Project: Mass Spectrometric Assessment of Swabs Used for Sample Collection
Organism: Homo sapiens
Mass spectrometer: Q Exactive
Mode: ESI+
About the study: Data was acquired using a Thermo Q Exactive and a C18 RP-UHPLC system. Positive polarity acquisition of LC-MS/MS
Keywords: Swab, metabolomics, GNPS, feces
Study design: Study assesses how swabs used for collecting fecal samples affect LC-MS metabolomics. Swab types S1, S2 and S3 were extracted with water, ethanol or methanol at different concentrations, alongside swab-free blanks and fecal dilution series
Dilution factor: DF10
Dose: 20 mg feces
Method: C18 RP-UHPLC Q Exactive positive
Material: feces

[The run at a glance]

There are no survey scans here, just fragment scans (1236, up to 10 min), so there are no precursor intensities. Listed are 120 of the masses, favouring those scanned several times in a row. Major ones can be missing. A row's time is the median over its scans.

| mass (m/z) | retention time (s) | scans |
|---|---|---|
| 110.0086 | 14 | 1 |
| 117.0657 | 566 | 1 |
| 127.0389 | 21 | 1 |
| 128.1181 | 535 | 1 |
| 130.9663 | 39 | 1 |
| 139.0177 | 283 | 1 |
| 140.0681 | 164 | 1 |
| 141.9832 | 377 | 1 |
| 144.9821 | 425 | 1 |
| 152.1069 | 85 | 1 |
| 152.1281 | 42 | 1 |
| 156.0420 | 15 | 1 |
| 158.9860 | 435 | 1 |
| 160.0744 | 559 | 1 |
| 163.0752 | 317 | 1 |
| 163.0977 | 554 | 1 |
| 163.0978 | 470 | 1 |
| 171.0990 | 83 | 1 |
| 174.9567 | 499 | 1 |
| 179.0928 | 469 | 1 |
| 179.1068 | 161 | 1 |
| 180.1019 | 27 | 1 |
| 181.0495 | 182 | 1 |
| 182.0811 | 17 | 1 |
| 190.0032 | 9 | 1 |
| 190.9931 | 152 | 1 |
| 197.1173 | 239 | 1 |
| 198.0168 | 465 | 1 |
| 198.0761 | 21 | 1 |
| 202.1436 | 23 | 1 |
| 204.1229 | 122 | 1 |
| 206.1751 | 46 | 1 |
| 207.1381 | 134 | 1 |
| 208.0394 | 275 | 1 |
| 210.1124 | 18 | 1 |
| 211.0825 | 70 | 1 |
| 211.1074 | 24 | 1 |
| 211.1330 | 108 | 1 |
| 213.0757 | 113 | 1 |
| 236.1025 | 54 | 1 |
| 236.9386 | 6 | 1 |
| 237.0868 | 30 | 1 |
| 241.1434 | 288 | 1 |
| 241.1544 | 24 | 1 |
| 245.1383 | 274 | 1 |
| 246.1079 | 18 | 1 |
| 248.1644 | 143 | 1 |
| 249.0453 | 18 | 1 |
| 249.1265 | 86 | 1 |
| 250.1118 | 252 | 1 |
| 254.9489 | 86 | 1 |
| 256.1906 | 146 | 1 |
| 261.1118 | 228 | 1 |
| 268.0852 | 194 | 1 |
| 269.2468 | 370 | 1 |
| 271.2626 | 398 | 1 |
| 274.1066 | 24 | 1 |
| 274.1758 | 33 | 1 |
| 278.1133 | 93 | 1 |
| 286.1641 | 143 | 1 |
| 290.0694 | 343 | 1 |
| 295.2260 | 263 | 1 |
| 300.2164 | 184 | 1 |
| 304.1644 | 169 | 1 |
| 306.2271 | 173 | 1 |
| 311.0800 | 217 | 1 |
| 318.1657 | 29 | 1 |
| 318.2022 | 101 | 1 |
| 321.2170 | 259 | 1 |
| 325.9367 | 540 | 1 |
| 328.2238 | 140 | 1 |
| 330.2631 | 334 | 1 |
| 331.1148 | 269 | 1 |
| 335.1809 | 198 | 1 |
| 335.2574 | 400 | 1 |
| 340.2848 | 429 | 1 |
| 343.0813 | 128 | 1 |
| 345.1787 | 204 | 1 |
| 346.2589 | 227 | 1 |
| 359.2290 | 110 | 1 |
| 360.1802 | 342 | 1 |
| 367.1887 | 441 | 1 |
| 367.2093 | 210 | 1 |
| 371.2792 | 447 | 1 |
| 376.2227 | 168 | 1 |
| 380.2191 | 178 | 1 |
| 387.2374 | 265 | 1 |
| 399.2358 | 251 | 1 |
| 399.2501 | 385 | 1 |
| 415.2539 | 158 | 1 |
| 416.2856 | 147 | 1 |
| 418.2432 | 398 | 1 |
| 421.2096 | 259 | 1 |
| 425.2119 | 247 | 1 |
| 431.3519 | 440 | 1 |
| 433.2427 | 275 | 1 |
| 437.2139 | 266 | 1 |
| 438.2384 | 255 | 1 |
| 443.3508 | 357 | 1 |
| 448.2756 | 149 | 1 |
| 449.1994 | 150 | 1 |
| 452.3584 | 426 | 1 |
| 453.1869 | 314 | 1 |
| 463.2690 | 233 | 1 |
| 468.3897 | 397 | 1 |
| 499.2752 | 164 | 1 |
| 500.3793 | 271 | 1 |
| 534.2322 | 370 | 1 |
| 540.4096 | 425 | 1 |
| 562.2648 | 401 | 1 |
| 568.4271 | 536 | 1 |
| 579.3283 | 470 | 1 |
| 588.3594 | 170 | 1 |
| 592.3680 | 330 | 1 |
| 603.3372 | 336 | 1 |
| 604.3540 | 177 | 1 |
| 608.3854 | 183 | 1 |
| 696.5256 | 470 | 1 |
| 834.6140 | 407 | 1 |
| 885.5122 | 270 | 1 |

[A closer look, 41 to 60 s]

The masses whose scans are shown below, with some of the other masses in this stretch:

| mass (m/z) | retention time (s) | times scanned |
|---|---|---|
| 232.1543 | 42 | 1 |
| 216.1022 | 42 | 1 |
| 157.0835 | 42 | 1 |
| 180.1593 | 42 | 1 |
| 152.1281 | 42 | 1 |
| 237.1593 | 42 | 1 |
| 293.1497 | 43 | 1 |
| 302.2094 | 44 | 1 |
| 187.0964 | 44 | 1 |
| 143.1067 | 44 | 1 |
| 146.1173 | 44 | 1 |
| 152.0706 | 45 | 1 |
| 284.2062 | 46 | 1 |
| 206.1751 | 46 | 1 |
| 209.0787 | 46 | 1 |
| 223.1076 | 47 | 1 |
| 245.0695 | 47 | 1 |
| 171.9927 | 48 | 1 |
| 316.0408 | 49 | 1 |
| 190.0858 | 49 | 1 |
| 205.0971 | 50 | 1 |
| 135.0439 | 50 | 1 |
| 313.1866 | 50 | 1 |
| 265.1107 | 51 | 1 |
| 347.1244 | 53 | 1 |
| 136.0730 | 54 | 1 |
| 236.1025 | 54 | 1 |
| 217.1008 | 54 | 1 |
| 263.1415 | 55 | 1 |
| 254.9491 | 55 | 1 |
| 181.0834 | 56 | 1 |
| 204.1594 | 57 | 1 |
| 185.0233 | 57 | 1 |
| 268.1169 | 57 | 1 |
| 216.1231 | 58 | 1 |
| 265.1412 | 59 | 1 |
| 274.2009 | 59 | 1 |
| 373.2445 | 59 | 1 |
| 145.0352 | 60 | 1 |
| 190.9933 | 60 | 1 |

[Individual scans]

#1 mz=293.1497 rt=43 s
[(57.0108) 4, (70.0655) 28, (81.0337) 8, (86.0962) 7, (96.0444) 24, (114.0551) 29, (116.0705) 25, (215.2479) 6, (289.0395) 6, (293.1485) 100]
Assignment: Formula candidates: C15H21N2O4+, score 0.78. The first would be C15H20N2O4 as [M+H]+. Assuming C15H21N2O4+: fragment formulas: 116.0705 C5H10NO2+, 114.0551 C5H8NO2+, 70.0655 C4H8N+.

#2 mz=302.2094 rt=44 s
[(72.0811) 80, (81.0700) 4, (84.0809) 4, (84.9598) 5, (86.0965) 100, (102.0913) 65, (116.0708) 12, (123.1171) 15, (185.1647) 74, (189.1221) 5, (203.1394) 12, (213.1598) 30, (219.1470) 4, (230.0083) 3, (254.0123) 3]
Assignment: Peaks explained: 185.1647 C10H21N2O+, 102.0913 C5H12NO+, 86.0965 C5H12N+, 72.0811 C4H10N+. Ion formula probably C14H28N3O4+.
Structure candidates for C14H27N3O4 [M+H]+, most likely first:
- Leu-Val-Ala, CC(C)CC(N)C(=O)NC(C(=O)NC(C)C(=O)O)C(C)C, p=9%
- Leu-Ala-Val, CC(C)CC(N)C(=O)NC(C)C(=O)NC(C(=O)O)C(C)C, p=8%
- Ile-Val-Ala, CCC(C)C(N)C(=O)NC(C(=O)NC(C)C(=O)O)C(C)C, p=6%
- Val-Leu-Ala, CC(C)CC(NC(=O)C(N)C(C)C)C(=O)NC(C)C(=O)O, p=6%
- Val-Ile-Ala, CCC(C)C(NC(=O)C(N)C(C)C)C(=O)NC(C)C(=O)O, p=6%
- something else, p=65%

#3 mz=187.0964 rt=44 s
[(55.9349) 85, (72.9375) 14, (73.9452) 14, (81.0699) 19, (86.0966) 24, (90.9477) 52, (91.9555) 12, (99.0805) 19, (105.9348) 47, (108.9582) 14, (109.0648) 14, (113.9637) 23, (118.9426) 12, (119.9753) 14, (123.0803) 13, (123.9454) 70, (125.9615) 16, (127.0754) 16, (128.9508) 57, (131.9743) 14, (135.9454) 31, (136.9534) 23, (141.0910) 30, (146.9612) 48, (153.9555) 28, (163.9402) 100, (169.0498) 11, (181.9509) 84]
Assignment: Likely inorganic or metal-containing ion.

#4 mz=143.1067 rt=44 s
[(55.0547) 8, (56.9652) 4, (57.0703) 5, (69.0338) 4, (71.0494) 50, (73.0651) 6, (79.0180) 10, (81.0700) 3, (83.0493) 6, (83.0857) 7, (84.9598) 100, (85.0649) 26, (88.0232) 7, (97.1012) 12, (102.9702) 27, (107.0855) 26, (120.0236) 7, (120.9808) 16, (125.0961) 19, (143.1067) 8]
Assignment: Losses from the precursor: H2O to 125.0961, 2 H2O to 107.0855, CH2O2 to 97.1012. Fragments: 107.0855 C8H11+, 85.0649 C5H9O+, 71.0494 C4H7O+. Composition C8H15O2+; not identified further. Some main peaks are unassigned, so the spectrum may be mixed.

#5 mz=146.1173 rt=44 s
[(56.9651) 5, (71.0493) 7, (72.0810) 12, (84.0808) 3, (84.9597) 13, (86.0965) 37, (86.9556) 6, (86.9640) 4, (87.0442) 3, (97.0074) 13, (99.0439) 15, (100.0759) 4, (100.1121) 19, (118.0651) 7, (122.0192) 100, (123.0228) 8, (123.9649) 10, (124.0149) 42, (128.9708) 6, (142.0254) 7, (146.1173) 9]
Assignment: Losses from the precursor: CH2O2 to 100.1121, C2H4O2 to 86.0965. Fragments: 100.1121 C6H14N+, 86.0965 C5H12N+, 72.0810 C4H10N+, 71.0493 C4H7O+. Composition C7H16NO2+; not identified further. Some main peaks are unassigned, so the spectrum may be mixed.

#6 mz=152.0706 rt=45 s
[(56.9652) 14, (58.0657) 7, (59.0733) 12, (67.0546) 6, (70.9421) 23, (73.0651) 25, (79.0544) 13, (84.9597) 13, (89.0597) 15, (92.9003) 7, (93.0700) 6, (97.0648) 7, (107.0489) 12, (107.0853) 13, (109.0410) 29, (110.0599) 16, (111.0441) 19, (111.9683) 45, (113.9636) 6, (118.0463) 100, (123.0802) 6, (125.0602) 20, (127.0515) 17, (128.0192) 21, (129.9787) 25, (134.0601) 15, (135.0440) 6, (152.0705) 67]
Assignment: Losses from the precursor: H2O to 134.0601, HCN to 125.0602, C2H2O to 110.0599, CH3NO to 107.0489. Fragments: 125.0602 C7H9O2+, 111.0441 C6H7O2+, 110.0599 C6H8NO+. Composition C8H10NO2+; not identified further. Some main peaks are unassigned, so the spectrum may be mixed.

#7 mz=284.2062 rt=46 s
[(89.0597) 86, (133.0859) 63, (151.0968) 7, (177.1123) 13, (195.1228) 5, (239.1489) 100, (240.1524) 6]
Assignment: Losses from the precursor: C2H7N to 239.1489. Fragment formulas: 239.1489 C10H23O6+, 151.0968 C6H15O4+, 133.0859 C6H13O3+, 89.0597 C4H9O2+. Tentatively 3,6,9,12,15-Pentaoxaheptadecan-1-ol, CCOCCOCCOCCOCCOCCO (C12H26O6, [M+NH4]+). Likely class: Organooxygen compounds.
Structure candidates for C12H26O6 [M+NH4]+, most likely first:
- 3,6,9,12,15-Pentaoxaheptadecan-1-ol, CCOCCOCCOCCOCCOCCO, p=55%
- something else, p=45%

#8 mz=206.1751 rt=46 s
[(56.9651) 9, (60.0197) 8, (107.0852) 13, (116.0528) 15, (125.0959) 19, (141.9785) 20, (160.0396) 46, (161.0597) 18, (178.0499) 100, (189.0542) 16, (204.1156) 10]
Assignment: Composition C10H24NO3+; not identified further. This scan alone may not settle the call.

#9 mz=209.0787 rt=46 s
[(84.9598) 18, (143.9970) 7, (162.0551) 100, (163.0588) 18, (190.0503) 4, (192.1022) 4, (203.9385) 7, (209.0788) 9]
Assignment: Composition C9H14NaO4+; not identified further. This ion alone may not settle the call. Some main peaks are unassigned, so the spectrum may be mixed.

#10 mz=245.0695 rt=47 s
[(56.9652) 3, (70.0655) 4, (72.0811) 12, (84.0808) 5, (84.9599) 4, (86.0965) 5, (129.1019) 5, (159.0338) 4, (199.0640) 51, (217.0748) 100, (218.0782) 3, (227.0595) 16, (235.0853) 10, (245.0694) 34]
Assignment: Likely metal adduct ion.

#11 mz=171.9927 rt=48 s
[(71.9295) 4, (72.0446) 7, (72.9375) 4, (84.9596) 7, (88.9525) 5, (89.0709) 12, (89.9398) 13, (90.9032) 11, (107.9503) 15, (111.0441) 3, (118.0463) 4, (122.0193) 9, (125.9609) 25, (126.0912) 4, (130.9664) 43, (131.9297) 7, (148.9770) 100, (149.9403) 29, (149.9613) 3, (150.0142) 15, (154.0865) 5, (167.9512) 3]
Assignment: Likely inorganic or metal-containing ion.

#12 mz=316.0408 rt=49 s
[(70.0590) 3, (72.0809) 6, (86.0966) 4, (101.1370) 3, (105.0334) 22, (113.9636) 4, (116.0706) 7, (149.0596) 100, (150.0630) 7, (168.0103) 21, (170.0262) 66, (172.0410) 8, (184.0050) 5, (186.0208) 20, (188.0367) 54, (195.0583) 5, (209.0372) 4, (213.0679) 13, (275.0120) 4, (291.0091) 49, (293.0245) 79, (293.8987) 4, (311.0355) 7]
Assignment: Likely iron adduct ion: FeC18H14NO+.

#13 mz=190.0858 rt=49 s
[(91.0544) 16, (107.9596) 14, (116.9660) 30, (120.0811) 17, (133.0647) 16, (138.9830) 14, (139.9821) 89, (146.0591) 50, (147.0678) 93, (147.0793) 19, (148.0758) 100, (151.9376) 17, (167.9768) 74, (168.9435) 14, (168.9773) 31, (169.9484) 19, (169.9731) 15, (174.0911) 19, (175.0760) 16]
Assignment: Losses from the precursor: C2H2O to 148.0758, HNCO to 147.0793. Fragments: 148.0758 C9H10NO+, 146.0591 C9H8NO+, 133.0647 C9H9O+, 120.0811 C8H10N+. Ion C11H12NO2+, likely [M+H]+ of C11H11NO2; structure open.

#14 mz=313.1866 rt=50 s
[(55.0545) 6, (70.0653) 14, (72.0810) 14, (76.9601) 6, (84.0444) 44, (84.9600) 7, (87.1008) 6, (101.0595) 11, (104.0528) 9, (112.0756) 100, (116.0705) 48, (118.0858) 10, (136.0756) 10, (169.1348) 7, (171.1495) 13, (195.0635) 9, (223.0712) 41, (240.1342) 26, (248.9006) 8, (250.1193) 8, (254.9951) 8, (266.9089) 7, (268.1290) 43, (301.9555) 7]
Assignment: Losses from the precursor: C2H7N to 268.1290. Assigned ions: 116.0705 C5H10NO2+, 112.0756 C6H10NO+. Ion C14H25N4O4+, likely [M+H]+ of C14H24N4O4; structure open.
Structure candidates for C14H24N4O4 [M+H]+, most likely first:
- CCNC(=O)CCC1NC(=O)C(CCC(=O)NCC)NC1=O, p=26%
- something else, p=74%

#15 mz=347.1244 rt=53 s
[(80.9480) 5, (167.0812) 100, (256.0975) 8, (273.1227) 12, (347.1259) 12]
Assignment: Losses from the precursor: C2H2O3 to 273.1227. Ion C17H19N2O6+, likely [M+H]+ of C17H18N2O6; structure open. This scan alone may not settle the call.

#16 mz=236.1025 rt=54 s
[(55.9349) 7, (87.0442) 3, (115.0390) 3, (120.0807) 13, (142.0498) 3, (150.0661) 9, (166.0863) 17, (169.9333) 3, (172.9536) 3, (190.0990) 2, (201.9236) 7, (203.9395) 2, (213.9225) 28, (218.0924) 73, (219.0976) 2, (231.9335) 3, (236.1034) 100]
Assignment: Losses from the precursor: H2O to 218.0924. Ion formula probably C11H14N3O3+.

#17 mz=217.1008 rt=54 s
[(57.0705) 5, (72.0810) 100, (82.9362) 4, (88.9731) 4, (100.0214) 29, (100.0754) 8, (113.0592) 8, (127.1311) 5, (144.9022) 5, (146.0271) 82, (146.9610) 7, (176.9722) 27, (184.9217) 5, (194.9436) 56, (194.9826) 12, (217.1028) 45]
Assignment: Ion C9H17N2O2S+, likely [M+H]+ of C9H16N2O2S; structure open. Likely class: Carboxylic acids and derivatives.

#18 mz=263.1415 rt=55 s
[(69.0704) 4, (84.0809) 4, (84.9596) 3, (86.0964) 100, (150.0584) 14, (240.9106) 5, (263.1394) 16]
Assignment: Fragments with one fitting formula: 86.0964 C5H12N+. Formula candidates: C11H23N2O3S+, score 0.27. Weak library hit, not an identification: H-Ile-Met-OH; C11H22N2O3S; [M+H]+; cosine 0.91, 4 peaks.

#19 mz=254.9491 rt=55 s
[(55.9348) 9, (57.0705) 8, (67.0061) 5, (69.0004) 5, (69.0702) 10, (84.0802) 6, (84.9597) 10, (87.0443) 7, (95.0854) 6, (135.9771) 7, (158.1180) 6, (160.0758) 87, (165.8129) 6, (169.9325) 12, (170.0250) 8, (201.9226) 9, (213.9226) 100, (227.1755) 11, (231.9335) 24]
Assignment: Likely inorganic or metal-containing ion. This scan alone may not settle the call.

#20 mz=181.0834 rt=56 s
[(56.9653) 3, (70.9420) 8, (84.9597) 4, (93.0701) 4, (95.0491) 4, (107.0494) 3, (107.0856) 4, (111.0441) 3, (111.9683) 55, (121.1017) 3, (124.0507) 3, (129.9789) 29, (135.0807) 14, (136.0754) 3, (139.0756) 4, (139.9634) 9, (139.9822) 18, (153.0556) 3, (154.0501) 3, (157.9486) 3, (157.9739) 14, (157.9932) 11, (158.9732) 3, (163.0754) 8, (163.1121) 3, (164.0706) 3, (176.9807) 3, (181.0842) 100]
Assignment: Ion formula probably C8H14NaO3+. The call may need more than this one scan. Some main peaks are unassigned, so the spectrum may be mixed.

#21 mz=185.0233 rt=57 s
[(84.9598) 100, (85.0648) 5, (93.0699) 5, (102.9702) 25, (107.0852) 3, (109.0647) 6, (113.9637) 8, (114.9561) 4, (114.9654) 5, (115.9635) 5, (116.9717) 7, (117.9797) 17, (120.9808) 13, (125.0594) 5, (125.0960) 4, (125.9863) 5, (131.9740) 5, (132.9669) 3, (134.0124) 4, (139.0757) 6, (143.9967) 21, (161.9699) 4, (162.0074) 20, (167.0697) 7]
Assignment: Likely calcium adduct ion: CaC5H9N2O3+.

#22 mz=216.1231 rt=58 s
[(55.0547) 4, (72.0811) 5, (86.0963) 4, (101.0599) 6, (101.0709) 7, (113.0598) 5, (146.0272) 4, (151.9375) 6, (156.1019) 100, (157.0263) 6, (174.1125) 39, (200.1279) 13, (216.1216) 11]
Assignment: Losses from the precursor: C2H2O to 174.1125, C2H4O2 to 156.1019. Fragments: 174.1125 C8H16NO3+, 156.1019 C8H14NO2+, 113.0598 C6H9O2+, 101.0599 C5H9O2+, 86.0963 C5H12N+, 72.0811 C4H10N+. Ion C10H18NO4+, likely [M+H]+ of C10H17NO4; structure open.

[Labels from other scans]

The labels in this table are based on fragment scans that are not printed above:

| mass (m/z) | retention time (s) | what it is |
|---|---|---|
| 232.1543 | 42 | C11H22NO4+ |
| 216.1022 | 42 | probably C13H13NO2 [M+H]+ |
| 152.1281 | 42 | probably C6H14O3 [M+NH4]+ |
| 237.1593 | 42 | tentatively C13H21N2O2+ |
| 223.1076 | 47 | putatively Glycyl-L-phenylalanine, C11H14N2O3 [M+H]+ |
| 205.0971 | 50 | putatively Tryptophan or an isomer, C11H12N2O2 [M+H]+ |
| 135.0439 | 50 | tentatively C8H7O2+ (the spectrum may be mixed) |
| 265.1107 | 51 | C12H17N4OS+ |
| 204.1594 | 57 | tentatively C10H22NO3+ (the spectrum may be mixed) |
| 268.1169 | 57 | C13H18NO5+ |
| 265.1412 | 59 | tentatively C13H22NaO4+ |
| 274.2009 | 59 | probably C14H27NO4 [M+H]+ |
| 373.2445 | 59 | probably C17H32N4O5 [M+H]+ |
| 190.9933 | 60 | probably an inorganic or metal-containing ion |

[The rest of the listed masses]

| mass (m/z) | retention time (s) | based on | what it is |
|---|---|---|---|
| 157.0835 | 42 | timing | probably [M+Na]+ of the molecule that gives 152.1281 (C6H14O3) |
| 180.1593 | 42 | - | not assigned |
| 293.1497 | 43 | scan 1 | not assigned |
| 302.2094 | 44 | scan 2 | tentatively C14H28N3O4+ |
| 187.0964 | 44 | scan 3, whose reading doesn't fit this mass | not assigned |
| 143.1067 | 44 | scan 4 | probably C8H15O2+ (the spectrum may be mixed) |
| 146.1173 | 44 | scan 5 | probably C7H16NO2+ (the spectrum may be mixed) |
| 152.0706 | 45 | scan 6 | probably C8H10NO2+ (the spectrum may be mixed) |
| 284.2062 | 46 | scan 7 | tentatively 3,6,9,12,15-Pentaoxaheptadecan-1-ol, C12H26O6 [M+NH4]+, usually a lab contaminant |
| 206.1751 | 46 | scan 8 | probably C10H24NO3+ |
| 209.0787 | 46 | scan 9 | probably C9H14NaO4+ (the spectrum may be mixed) |
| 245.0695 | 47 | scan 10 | probably a metal adduct ion |
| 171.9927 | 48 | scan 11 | probably an inorganic or metal-containing ion |
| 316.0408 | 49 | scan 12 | probably an iron adduct ion |
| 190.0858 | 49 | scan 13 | probably C11H11NO2 [M+H]+ |
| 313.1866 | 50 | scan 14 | probably C14H24N4O4 [M+H]+ |
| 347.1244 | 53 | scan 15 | probably C17H18N2O6 [M+H]+ |
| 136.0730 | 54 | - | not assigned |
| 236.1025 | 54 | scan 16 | tentatively C11H14N3O3+ |
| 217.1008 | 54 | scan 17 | probably C9H16N2O2S [M+H]+ |
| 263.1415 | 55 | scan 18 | not assigned |
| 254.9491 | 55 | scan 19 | probably an inorganic or metal-containing ion |
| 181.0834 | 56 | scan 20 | tentatively C8H14NaO3+ (the spectrum may be mixed) |
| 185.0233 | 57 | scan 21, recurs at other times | probably a calcium adduct ion (perhaps background, or a peak's tail) |
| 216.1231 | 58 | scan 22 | probably C10H17NO4 [M+H]+ |
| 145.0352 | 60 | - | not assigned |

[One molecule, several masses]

- At 42 s, 2 masses probably come from one molecule, C6H14O3: 152.1281 [M+NH4]+ and 157.0835 [M+Na]+.